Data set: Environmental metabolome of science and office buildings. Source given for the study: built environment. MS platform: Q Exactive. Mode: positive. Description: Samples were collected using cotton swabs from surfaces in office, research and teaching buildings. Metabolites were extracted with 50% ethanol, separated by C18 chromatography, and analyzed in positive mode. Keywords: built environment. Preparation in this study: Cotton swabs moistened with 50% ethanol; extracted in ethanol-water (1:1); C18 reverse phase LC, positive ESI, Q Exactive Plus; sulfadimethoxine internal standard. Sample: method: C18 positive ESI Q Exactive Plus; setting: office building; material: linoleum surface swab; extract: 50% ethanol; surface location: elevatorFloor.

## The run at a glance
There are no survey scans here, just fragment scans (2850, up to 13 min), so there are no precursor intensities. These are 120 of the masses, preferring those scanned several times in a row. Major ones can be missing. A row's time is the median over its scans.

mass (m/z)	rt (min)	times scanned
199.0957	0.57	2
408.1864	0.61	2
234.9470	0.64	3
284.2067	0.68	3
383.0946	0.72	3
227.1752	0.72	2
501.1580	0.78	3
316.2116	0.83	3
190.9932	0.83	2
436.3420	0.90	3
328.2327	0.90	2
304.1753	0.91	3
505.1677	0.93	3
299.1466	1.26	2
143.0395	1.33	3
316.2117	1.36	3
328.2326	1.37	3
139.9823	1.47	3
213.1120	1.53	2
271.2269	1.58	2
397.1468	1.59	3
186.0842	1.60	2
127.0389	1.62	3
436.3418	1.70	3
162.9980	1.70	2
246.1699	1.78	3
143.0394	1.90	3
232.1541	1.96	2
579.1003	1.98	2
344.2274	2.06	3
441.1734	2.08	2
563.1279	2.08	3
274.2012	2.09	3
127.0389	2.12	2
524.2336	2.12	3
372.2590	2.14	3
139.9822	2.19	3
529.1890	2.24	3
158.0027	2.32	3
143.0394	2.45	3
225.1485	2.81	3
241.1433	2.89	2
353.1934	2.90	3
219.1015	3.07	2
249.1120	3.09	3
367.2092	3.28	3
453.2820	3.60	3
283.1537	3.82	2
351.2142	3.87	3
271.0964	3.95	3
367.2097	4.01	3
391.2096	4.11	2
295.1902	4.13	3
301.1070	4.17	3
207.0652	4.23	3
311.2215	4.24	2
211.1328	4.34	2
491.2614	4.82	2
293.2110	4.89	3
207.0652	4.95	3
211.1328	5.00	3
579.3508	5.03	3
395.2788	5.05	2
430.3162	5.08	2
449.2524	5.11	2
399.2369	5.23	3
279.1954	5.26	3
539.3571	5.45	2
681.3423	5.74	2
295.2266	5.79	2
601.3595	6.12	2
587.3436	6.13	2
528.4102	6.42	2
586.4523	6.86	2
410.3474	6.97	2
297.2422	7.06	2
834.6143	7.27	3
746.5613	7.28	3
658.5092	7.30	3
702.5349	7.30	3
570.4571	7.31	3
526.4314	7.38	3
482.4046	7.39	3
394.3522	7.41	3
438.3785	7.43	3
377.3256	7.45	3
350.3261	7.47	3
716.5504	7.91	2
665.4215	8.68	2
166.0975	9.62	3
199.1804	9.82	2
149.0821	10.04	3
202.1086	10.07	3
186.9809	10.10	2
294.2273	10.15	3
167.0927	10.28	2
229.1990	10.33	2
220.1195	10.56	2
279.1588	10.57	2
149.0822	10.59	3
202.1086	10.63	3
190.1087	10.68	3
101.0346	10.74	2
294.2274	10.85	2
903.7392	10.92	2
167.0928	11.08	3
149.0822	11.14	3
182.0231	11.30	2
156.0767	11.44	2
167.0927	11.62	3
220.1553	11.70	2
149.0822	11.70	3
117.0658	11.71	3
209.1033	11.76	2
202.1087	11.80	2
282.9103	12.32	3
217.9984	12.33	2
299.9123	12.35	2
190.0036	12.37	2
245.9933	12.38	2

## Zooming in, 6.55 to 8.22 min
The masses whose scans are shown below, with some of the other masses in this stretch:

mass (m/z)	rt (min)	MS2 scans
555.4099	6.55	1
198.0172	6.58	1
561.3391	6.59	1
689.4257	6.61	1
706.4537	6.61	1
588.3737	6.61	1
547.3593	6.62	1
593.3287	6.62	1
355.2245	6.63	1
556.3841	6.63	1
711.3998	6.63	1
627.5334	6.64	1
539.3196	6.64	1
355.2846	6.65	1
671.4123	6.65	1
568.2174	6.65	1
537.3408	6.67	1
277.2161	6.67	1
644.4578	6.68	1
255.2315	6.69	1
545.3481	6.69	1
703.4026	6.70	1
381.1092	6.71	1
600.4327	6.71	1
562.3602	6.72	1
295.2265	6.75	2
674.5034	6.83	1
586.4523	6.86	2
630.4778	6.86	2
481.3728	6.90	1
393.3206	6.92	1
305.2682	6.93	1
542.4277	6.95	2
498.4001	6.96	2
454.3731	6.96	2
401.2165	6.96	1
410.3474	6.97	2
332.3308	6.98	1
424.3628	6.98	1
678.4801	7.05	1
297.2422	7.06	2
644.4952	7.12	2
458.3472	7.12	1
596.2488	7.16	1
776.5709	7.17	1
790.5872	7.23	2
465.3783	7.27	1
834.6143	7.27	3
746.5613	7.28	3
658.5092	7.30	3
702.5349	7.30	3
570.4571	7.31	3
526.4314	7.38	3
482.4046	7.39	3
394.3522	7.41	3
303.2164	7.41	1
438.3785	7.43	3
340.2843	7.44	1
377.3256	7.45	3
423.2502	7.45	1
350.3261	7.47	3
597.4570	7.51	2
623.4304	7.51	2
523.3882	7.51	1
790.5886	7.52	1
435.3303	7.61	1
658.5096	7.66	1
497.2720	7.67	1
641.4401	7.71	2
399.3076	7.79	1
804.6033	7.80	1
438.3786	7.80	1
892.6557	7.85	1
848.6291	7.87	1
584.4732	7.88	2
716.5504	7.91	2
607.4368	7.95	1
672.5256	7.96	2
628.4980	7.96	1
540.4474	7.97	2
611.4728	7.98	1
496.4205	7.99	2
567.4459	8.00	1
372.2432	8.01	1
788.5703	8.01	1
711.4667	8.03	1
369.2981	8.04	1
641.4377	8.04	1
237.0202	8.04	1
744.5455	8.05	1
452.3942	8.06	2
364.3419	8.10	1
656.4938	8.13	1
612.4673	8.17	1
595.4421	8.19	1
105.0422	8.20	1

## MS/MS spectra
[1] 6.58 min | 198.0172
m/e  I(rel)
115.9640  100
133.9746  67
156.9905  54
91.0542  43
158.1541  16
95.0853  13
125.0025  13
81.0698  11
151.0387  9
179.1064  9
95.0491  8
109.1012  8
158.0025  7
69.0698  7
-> No confident formula. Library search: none.

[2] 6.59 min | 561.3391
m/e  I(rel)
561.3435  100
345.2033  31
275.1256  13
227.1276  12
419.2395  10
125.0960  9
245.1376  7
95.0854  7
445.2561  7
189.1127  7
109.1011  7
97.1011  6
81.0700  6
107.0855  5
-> By mass alone: 125.0960 C8H13O+, 109.1011 C8H13+, 97.1011 C7H13+, 95.0854 C7H11+, 81.0700 C6H9+. Ranked ion formulas (unconfirmed): C30H50NaO8+, score 0.12. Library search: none.

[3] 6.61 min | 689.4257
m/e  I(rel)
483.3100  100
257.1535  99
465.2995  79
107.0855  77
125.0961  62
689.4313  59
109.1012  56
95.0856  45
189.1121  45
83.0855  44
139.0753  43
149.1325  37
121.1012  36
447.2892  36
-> Ranked ion formulas (unconfirmed): C39H61O10+, score 0.78. The first would be C39H60O10 as [M+H]+. Under C39H61O10+: assigned ions: 483.3100 C30H43O5+, 257.1535 C17H21O2+. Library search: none.

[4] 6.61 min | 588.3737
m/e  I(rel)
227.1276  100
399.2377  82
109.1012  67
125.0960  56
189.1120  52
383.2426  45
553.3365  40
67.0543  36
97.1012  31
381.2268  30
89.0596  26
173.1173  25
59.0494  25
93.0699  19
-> Losses from the precursor: H2O + NH3 to 553.3365. Assigned product ions: 399.2377 C21H35O7+, 227.1276 C12H19O4+, 125.0960 C8H13O+, 109.1012 C8H13+. Tentative composition C30H54NO10+.

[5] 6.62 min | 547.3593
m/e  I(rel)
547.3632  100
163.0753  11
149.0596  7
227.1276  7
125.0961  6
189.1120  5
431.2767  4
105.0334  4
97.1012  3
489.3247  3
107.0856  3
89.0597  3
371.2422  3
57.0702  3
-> Peaks explained: 227.1276 C12H19O4+, 163.0753 C10H11O2+, 149.0596 C9H9O2+. C30H52NaO7+; most likely C30H52O7 as [M+Na]+. No structure assigned.
Chance of each structure for C30H52O7 [M+Na]+:
  CC(CO)C1CCC(C)(C2CCC(C)(C3CCC(C4(C)CCC(C5(C)CCC(C(C)(C)O)O5)O4)O3)O2)O1: 6%
  CC(C)(O)C=CCC(C)(O)C1CCC(C)(C2CCC(C3(C)CCC(C(C)(O)CC=CC(C)(C)O)O3)O2)O1: 5%
  CC(C)(O)C1CCC(C)(C2CCC(C)(C3CCC(C4(C)CCC(C5(C)CCC(C(C)(C)O)O5)O4)O3)O2)O1: 4%
  none of these: 85%

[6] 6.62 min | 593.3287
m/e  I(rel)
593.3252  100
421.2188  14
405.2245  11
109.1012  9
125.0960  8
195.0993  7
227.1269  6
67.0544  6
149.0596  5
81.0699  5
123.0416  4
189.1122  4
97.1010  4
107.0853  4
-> By mass alone: 125.0960 C8H13O+, 109.1012 C8H13+, 97.1010 C7H13+, 81.0699 C6H9+, 67.0544 C5H7+. No confident formula. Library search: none.

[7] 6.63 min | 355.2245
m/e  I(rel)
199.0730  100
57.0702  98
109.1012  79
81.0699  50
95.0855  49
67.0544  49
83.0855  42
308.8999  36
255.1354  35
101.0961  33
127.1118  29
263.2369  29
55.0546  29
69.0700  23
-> Fragment formulas: 199.0730 C6H16O5P+, 109.1012 C8H13+, 57.0702 C4H9+. C16H36O6P+; most likely C16H35O6P as [M+H]+. No structure assigned.
Chance of each structure for C16H35O6P [M+H]+:
  CCCCOCCOP(=O)(OCCCC)OCCOCCCC (in silico): 21%
  none of these: 79%

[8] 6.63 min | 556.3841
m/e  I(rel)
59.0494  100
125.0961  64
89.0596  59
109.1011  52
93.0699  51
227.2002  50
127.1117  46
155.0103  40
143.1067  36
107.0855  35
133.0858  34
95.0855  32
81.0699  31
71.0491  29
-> Ranked ion formulas (unconfirmed): C30H54NO8+, score 0.84. Under C30H54NO8+: peaks explained: 125.0961 C8H13O+, 109.1011 C8H13+, 59.0494 C3H7O+. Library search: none.

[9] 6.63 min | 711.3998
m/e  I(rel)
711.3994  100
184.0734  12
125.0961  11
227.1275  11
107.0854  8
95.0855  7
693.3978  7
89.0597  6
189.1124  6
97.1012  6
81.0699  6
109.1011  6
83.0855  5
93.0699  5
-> By mass alone: 125.0961 C8H13O+, 107.0854 C8H11+, 97.1012 C7H13+, 95.0855 C7H11+, 89.0597 C4H9O2+. Possible markers: 89.0597 (polyethylene glycol unit). No confident formula. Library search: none.

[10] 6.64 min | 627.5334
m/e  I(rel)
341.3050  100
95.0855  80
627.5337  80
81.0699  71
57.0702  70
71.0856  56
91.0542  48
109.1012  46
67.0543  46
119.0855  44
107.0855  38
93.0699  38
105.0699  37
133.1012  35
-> Assigned product ions: 341.3050 C21H41O3+, 95.0855 C7H11+, 91.0542 C7H7+, 81.0699 C6H9+, 71.0856 C5H11+, 57.0702 C4H9+. Tentative composition C41H71O4+.

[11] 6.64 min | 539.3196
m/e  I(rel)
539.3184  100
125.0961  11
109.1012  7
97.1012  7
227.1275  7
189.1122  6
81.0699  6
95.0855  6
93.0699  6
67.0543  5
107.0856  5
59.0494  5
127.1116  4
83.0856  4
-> By mass alone: 125.0961 C8H13O+, 109.1012 C8H13+, 97.1012 C7H13+, 95.0855 C7H11+, 81.0699 C6H9+. Ranked ion formulas (unconfirmed): C29H47O9+, score 0.23. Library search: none.

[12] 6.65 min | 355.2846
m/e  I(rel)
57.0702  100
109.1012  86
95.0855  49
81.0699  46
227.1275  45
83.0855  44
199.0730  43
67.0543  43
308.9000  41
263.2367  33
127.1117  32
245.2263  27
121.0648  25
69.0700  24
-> Fragments: 109.1012 C8H13+, 95.0855 C7H11+, 81.0699 C6H9+, 57.0702 C4H9+. Composition C21H39O4+; not identified further.

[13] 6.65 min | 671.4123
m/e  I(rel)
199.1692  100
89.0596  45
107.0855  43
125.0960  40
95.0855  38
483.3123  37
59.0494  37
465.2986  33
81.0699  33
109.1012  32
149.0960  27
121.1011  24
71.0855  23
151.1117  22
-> Tentative composition C35H55N6O7+. This spectrum alone may not be enough to confirm it.
Chance of each structure for C35H54N6O7 [M+H]+:
  CC(C)CC(NC(=O)C(Cc1ccccc1)NC(=O)C1CCCN1C(=O)C1CCCN1C(=O)C(NC(=O)C(N)C(C)C)C(C)C)C(=O)O: 13%
  none of these: 87%

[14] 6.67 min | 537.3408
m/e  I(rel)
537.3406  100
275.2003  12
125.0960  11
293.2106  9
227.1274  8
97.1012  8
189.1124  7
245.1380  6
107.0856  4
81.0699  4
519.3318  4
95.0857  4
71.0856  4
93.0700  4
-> Tentatively CC(C)(C)CC(C)(C)c1ccc(OCCOCCOCCOCCOCCOCCOCCO)cc1 (C28H50O8, [M+Na]+). Another ion of the same compound would help confirm this.

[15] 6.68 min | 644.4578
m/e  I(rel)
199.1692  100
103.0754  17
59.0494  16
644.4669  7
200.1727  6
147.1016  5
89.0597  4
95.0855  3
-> Fragments: 199.1692 C12H23O2+, 103.0754 C5H11O2+. Tentative composition C31H66NO12+.

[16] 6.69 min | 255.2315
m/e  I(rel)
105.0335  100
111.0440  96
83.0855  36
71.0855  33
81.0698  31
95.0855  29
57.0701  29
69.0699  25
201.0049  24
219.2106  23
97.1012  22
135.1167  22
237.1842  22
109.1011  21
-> Losses from the precursor: 2 H2O to 219.2106. Assigned product ions: 83.0855 C6H11+, 71.0855 C5H11+. Composition C16H31O2+; not identified further. Class: Fatty Acyls.

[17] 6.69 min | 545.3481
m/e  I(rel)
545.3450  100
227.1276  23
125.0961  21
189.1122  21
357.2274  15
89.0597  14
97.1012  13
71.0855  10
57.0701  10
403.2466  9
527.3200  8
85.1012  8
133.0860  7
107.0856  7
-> Ranked ion formulas (unconfirmed): C32H49O7+, score 0.62. Under C32H49O7+: assigned ions: 227.1276 C12H19O4+, 125.0961 C8H13O+. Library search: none.

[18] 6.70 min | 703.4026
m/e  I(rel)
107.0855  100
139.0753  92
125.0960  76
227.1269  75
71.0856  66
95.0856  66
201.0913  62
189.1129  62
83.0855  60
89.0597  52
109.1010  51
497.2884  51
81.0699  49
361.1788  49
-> By mass alone: 125.0960 C8H13O+, 107.0855 C8H11+, 95.0856 C7H11+, 83.0855 C6H11+, 71.0856 C5H11+. No confident formula. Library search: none.

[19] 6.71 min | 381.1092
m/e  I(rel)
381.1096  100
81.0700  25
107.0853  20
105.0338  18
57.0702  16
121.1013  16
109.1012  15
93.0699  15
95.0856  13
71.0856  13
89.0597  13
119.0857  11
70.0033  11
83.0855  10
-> By mass alone: 121.1013 C9H13+, 109.1012 C8H13+, 107.0853 C8H11+, 81.0700 C6H9+, 57.0702 C4H9+. No confident formula. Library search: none. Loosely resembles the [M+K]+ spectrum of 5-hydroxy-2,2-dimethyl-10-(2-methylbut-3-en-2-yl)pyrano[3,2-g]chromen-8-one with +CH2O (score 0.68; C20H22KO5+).

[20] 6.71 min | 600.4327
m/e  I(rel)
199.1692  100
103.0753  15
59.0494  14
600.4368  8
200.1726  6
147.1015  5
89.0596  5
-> C29H62NO11+; most likely C29H58O11 as [M+NH4]+. No structure assigned. A better scan would help confirm this.

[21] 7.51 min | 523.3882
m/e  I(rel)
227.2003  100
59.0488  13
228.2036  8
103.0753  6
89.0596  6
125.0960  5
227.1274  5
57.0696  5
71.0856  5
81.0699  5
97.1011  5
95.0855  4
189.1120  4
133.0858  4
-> By mass alone: 125.0960 C8H13O+, 103.0753 C5H11O2+, 89.0596 C4H9O2+, 59.0488 C3H7O+. Ranked ion formulas (unconfirmed): C33H51N2O3+, score 0.11; C26H56N2O6P+, score 0.08. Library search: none.

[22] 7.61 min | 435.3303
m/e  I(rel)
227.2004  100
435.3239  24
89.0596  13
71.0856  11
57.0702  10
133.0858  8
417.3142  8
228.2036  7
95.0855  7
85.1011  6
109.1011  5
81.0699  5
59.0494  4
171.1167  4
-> Fragment formulas: 227.2004 C14H27O2+, 89.0596 C4H9O2+. C23H47O7+; most likely C23H46O7 as [M+H]+. No structure assigned.
Chance of each structure for C23H46O7 [M+H]+:
  CCCCCCCCCCCC(=O)OCCOCCOCCOCCOCCOC: 47%
  none of these: 53%

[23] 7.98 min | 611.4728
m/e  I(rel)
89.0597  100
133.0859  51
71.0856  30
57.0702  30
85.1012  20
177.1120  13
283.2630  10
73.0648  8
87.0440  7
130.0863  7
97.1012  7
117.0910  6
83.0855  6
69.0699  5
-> Assigned product ions: 177.1120 C8H17O4+, 133.0859 C6H13O3+, 89.0597 C4H9O2+, 85.1012 C6H13+, 71.0856 C5H11+, 57.0702 C4H9+. [M+H]+ of C32H66O10; a weak lead is CCCCCCCCCCCCCCOCCOCCOCCOCCOCCOCCOCCOCCOCCO or something close to it. Class: Organooxygen compounds.

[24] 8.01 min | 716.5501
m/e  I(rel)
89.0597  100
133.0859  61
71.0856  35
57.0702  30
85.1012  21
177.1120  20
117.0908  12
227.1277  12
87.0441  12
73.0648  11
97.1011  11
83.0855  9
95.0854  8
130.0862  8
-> Fragments: 177.1120 C8H17O4+, 133.0859 C6H13O3+, 89.0597 C4H9O2+, 85.1012 C6H13+, 71.0856 C5H11+, 57.0702 C4H9+. [M+NH4]+ of C36H74O12; a weak lead is CCCCCCCCCCCCCCOCCOCCOCCOCCOCCOCCOCCOCCOCCOCCOCCO or something close to it. Class: Organooxygen compounds.

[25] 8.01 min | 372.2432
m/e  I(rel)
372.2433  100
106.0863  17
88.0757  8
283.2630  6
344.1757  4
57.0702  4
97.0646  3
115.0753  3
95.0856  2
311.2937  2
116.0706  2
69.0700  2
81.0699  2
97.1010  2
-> By mass alone: 115.0753 C6H11O2+, 106.0863 C4H12NO2+, 97.0646 C6H9O+, 88.0757 C4H10NO+, 57.0702 C4H9+. No confident formula. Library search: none.

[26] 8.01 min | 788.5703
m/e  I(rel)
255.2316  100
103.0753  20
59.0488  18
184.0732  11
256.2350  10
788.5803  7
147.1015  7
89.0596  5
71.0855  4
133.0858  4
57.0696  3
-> Assigned ions: 255.2316 C16H31O2+, 103.0753 C5H11O2+. C39H82NO14+; most likely C39H78O14 as [M+NH4]+. No structure assigned.
Chance of each structure for C39H78O14 [M+NH4]+:
  CCCCCCCCCCCCCC(=O)OCCOCCOCCOCCOCCOCCOCCOCCOCCOCCOCCOCCOC (in silico): 19%
  none of these: 81%

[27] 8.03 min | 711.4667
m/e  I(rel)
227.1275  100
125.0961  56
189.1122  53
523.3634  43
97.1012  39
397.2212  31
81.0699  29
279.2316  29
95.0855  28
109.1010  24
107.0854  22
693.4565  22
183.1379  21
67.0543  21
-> Losses from the precursor: H2O to 693.4565. Assigned product ions: 227.1275 C12H19O4+, 189.1122 C9H17O4+, 125.0961 C8H13O+. Tentative composition C39H67O11+.

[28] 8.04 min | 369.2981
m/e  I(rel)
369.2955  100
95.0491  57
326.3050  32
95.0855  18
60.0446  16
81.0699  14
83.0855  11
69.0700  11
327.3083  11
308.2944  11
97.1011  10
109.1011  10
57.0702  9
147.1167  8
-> By mass alone: 95.0855 C7H11+, 95.0491 C6H7O+, 83.0855 C6H11+, 81.0699 C6H9+, 60.0446 C2H6NO+. No confident formula. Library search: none.

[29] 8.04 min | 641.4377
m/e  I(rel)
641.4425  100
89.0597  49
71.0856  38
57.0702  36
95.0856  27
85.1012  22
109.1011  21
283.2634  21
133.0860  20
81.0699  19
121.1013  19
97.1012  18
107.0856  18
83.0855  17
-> Assigned ions: 283.2634 C18H35O2+, 109.1011 C8H13+, 95.0856 C7H11+, 85.1012 C6H13+, 71.0856 C5H11+, 57.0702 C4H9+. Tentative composition C39H61O7+.

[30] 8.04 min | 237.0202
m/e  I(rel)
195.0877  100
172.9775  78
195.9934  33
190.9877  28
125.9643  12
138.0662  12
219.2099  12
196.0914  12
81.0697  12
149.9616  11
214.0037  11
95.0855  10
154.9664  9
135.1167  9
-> Likely inorganic or metal-containing ion. A better scan would help confirm this.

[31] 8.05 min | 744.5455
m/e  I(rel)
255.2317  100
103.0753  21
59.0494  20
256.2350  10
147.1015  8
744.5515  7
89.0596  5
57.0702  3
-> Assigned product ions: 255.2317 C16H31O2+, 103.0753 C5H11O2+. C37H78NO13+; most likely C37H74O13 as [M+NH4]+. No structure assigned.
Chance of each structure for C37H74O13 [M+NH4]+:
  CCCCCCCCCCCCCC(=O)OCCOCCOCCOCCOCCOCCOCCOCCOCCOCCOCCOC (in silico): 20%
  none of these: 80%

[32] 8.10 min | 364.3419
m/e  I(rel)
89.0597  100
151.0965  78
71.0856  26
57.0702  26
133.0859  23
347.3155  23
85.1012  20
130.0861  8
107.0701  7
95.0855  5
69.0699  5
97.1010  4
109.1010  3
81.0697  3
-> Losses from the precursor: NH3 to 347.3155. Assigned product ions: 347.3155 C20H43O4+, 151.0965 C6H15O4+, 107.0701 C4H11O3+, 85.1012 C6H13+, 71.0856 C5H11+, 57.0702 C4H9+. [M+NH4]+ of C20H42O4; a weak lead is 2-[2-(2-tetradecoxyethoxy)ethoxy]ethanol, CCCCCCCCCCCCCCOCCOCCOCCO or something close to it.

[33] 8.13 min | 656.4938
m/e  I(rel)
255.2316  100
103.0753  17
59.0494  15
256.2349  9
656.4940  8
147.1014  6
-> Assigned product ions: 255.2316 C16H31O2+, 147.1014 C7H15O3+, 103.0753 C5H11O2+, 59.0494 C3H7O+. C33H70NO11+; most likely C33H66O11 as [M+NH4]+. No structure assigned.
Chance of each structure for C33H66O11 [M+NH4]+:
  CCCCCCCCCCCCCC(=O)OCCOCCOCCOCCOCCOCCOCCOCCOCCOC (in silico): 21%
  none of these: 79%

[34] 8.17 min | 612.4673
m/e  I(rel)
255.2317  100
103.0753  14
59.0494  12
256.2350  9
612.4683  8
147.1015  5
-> Fragments: 255.2317 C16H31O2+, 147.1015 C7H15O3+, 103.0753 C5H11O2+, 59.0494 C3H7O+. C31H66NO10+; most likely C31H62O10 as [M+NH4]+. No structure assigned. Class: Fatty Acyls.
Chance of each structure for C31H62O10 [M+NH4]+:
  CCCCCCCCCCCCCC(=O)OCCOCCOCCOCCOCCOCCOCCOCCOC (in silico): 20%
  none of these: 80%

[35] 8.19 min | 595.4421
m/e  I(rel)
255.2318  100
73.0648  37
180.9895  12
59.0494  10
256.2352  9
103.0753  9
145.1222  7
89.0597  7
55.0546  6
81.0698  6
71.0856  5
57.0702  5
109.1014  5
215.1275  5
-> Comes out with scan 34, and together they fit one molecule, C31H62O10, as [M+NH4]+ there and [M+H]+ here. That would make the ion C31H63O10+.

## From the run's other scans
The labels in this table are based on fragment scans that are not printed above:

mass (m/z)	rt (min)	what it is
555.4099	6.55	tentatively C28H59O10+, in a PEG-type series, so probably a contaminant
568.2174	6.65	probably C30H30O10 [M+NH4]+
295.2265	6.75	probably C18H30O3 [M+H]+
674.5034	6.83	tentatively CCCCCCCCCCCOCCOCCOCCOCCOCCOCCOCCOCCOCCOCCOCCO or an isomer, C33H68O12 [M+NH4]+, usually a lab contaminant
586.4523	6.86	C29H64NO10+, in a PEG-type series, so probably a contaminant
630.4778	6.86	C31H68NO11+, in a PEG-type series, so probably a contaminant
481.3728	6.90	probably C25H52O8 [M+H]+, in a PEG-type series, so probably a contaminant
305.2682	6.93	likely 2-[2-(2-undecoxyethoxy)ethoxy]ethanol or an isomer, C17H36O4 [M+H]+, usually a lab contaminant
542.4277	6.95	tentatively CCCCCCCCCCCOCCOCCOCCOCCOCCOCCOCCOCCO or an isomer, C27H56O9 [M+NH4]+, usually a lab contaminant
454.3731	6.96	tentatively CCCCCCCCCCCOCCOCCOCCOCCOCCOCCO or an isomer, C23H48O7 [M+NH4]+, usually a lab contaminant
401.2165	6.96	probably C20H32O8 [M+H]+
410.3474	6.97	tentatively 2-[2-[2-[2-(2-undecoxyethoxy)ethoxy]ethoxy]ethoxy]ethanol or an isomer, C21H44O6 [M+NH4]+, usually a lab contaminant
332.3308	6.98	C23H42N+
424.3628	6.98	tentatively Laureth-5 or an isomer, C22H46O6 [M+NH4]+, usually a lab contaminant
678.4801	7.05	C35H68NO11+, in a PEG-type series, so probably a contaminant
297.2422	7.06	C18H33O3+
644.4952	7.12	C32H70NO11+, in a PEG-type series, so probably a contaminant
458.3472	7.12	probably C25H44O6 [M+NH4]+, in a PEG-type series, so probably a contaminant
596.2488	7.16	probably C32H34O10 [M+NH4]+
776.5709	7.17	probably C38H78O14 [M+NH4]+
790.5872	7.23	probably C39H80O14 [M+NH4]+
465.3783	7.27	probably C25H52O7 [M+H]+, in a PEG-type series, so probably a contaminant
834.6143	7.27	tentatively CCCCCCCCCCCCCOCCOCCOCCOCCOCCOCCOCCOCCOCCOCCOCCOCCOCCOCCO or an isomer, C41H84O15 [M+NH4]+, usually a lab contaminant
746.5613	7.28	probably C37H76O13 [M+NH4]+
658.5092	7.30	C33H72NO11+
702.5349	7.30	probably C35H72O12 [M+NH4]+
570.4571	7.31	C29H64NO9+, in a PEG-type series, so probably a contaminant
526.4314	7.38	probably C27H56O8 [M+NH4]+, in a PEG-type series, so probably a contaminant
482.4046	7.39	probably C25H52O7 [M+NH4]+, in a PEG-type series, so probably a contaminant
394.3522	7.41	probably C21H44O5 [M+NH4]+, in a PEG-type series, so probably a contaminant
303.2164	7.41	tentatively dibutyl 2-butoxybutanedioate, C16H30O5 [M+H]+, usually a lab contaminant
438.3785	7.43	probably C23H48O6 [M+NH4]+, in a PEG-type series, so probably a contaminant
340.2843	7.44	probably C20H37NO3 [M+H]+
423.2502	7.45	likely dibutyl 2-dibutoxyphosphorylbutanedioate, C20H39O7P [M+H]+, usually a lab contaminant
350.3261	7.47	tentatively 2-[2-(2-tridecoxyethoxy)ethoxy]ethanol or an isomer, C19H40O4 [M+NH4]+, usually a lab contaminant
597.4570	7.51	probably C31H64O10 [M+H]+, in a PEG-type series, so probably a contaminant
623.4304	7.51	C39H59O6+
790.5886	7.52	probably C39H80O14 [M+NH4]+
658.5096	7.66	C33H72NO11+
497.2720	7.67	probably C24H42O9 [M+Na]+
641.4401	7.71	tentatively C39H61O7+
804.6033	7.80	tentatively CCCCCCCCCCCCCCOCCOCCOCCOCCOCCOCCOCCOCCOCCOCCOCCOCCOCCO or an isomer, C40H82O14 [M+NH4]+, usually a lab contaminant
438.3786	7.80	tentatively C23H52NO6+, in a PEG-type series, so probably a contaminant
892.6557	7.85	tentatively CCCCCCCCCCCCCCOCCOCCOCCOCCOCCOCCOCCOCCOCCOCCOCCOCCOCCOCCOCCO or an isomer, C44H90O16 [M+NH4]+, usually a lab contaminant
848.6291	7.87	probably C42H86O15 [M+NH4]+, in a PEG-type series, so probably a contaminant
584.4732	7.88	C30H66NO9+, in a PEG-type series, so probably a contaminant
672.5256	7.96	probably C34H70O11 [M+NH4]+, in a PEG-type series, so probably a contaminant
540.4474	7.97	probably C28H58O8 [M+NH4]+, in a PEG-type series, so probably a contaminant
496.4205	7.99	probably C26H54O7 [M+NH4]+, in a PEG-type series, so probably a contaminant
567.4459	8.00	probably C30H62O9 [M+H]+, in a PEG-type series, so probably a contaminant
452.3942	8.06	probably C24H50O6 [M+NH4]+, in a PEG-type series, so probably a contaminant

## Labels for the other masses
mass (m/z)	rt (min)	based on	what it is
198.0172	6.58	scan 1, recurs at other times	unassigned (perhaps background, or a peak's tail)
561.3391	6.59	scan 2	unassigned
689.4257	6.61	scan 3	unassigned
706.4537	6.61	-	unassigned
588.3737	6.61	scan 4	tentatively C30H54NO10+
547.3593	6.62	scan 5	probably C30H52O7 [M+Na]+
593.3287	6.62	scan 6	unassigned
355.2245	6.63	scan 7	probably C16H35O6P [M+H]+
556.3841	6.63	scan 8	unassigned
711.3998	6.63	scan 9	unassigned
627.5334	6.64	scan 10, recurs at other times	tentatively C41H71O4+ (perhaps background, or a peak's tail)
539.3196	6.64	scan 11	unassigned
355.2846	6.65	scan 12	C21H39O4+
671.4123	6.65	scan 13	tentatively C35H55N6O7+
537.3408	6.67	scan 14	tentatively CC(C)(C)CC(C)(C)c1ccc(OCCOCCOCCOCCOCCOCCOCCO)cc1, C28H50O8 [M+Na]+, usually a lab contaminant
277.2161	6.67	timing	probably [M+H-H2O]+ of the molecule that gives 295.2265 (C18H30O3)
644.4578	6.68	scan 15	tentatively C31H66NO12+
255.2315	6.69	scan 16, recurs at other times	C16H31O2+ (perhaps background, or a peak's tail)
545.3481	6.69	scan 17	unassigned
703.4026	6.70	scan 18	unassigned
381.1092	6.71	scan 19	unassigned
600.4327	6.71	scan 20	probably C29H58O11 [M+NH4]+
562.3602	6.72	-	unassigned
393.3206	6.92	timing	probably [M+H]+ of the molecule that gives 410.3474 (C21H44O6), usually a lab contaminant
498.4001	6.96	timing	probably [M+NH4]+ of the molecule that gives 481.3728 (C25H52O8), in a PEG-type series, so probably a contaminant
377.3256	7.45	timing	probably [M+H]+ of the molecule that gives 394.3522 (C21H44O5), in a PEG-type series, so probably a contaminant
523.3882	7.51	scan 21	unassigned
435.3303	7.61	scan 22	probably C23H46O7 [M+H]+
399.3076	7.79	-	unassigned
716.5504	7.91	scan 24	tentatively CCCCCCCCCCCCCCOCCOCCOCCOCCOCCOCCOCCOCCOCCOCCOCCO or an isomer, C36H74O12 [M+NH4]+, usually a lab contaminant
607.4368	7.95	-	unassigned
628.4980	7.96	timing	probably [M+NH4]+ of the molecule that gives 611.4728 (tentatively CCCCCCCCCCCCCCOCCOCCOCCOCCOCCOCCOCCOCCOCCO or an isomer), usually a lab contaminant
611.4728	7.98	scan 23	tentatively CCCCCCCCCCCCCCOCCOCCOCCOCCOCCOCCOCCOCCOCCO or an isomer, C32H66O10 [M+H]+, usually a lab contaminant
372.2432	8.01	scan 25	unassigned
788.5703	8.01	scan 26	probably C39H78O14 [M+NH4]+
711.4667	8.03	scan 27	tentatively C39H67O11+
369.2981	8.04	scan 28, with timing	probably [M+Na]+ of the molecule that gives 364.3419 (tentatively 2-[2-(2-tetradecoxyethoxy)ethoxy]ethanol or an isomer), usually a lab contaminant
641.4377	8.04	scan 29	tentatively C39H61O7+
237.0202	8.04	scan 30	probably an inorganic or metal-containing ion
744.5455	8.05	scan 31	probably C37H74O13 [M+NH4]+
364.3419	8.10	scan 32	tentatively 2-[2-(2-tetradecoxyethoxy)ethoxy]ethanol or an isomer, C20H42O4 [M+NH4]+, usually a lab contaminant
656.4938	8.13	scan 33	probably C33H66O11 [M+NH4]+
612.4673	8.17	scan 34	probably C31H62O10 [M+NH4]+
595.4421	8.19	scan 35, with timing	probably [M+H]+ of the molecule that gives 612.4673 (C31H62O10)
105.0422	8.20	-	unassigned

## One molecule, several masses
- At 6.75 min, 2 masses probably come from one molecule, C18H30O3: 295.2265 [M+H]+ and 277.2161 [M+H-H2O]+.
- At 6.90 min, 2 masses probably come from one molecule, C25H52O8, in a PEG-type series, so probably a contaminant: 481.3728 [M+H]+ and 498.4001 [M+NH4]+.
- At 6.97 min, 2 masses probably come from one molecule, tentatively 2-[2-[2-[2-(2-undecoxyethoxy)ethoxy]ethoxy]ethoxy]ethanol or an isomer (C21H44O6), usually a lab contaminant: 410.3474 [M+NH4]+ and 393.3206 [M+H]+.
- At 7.41 min, 2 masses probably come from one molecule, C21H44O5, in a PEG-type series, so probably a contaminant: 394.3522 [M+NH4]+ and 377.3256 [M+H]+.
- At 7.98 min, 2 masses probably come from one molecule, tentatively CCCCCCCCCCCCCCOCCOCCOCCOCCOCCOCCOCCOCCOCCO or an isomer (C32H66O10), usually a lab contaminant: 611.4728 [M+H]+ and 628.4980 [M+NH4]+.
- At 8.10 min, 2 masses probably come from one molecule, tentatively 2-[2-(2-tetradecoxyethoxy)ethoxy]ethanol or an isomer (C20H42O4), usually a lab contaminant: 364.3419 [M+NH4]+ and 369.2981 [M+Na]+.
- At 8.17 min, 2 masses probably come from one molecule, C31H62O10: 612.4673 [M+NH4]+ and 595.4421 [M+H]+.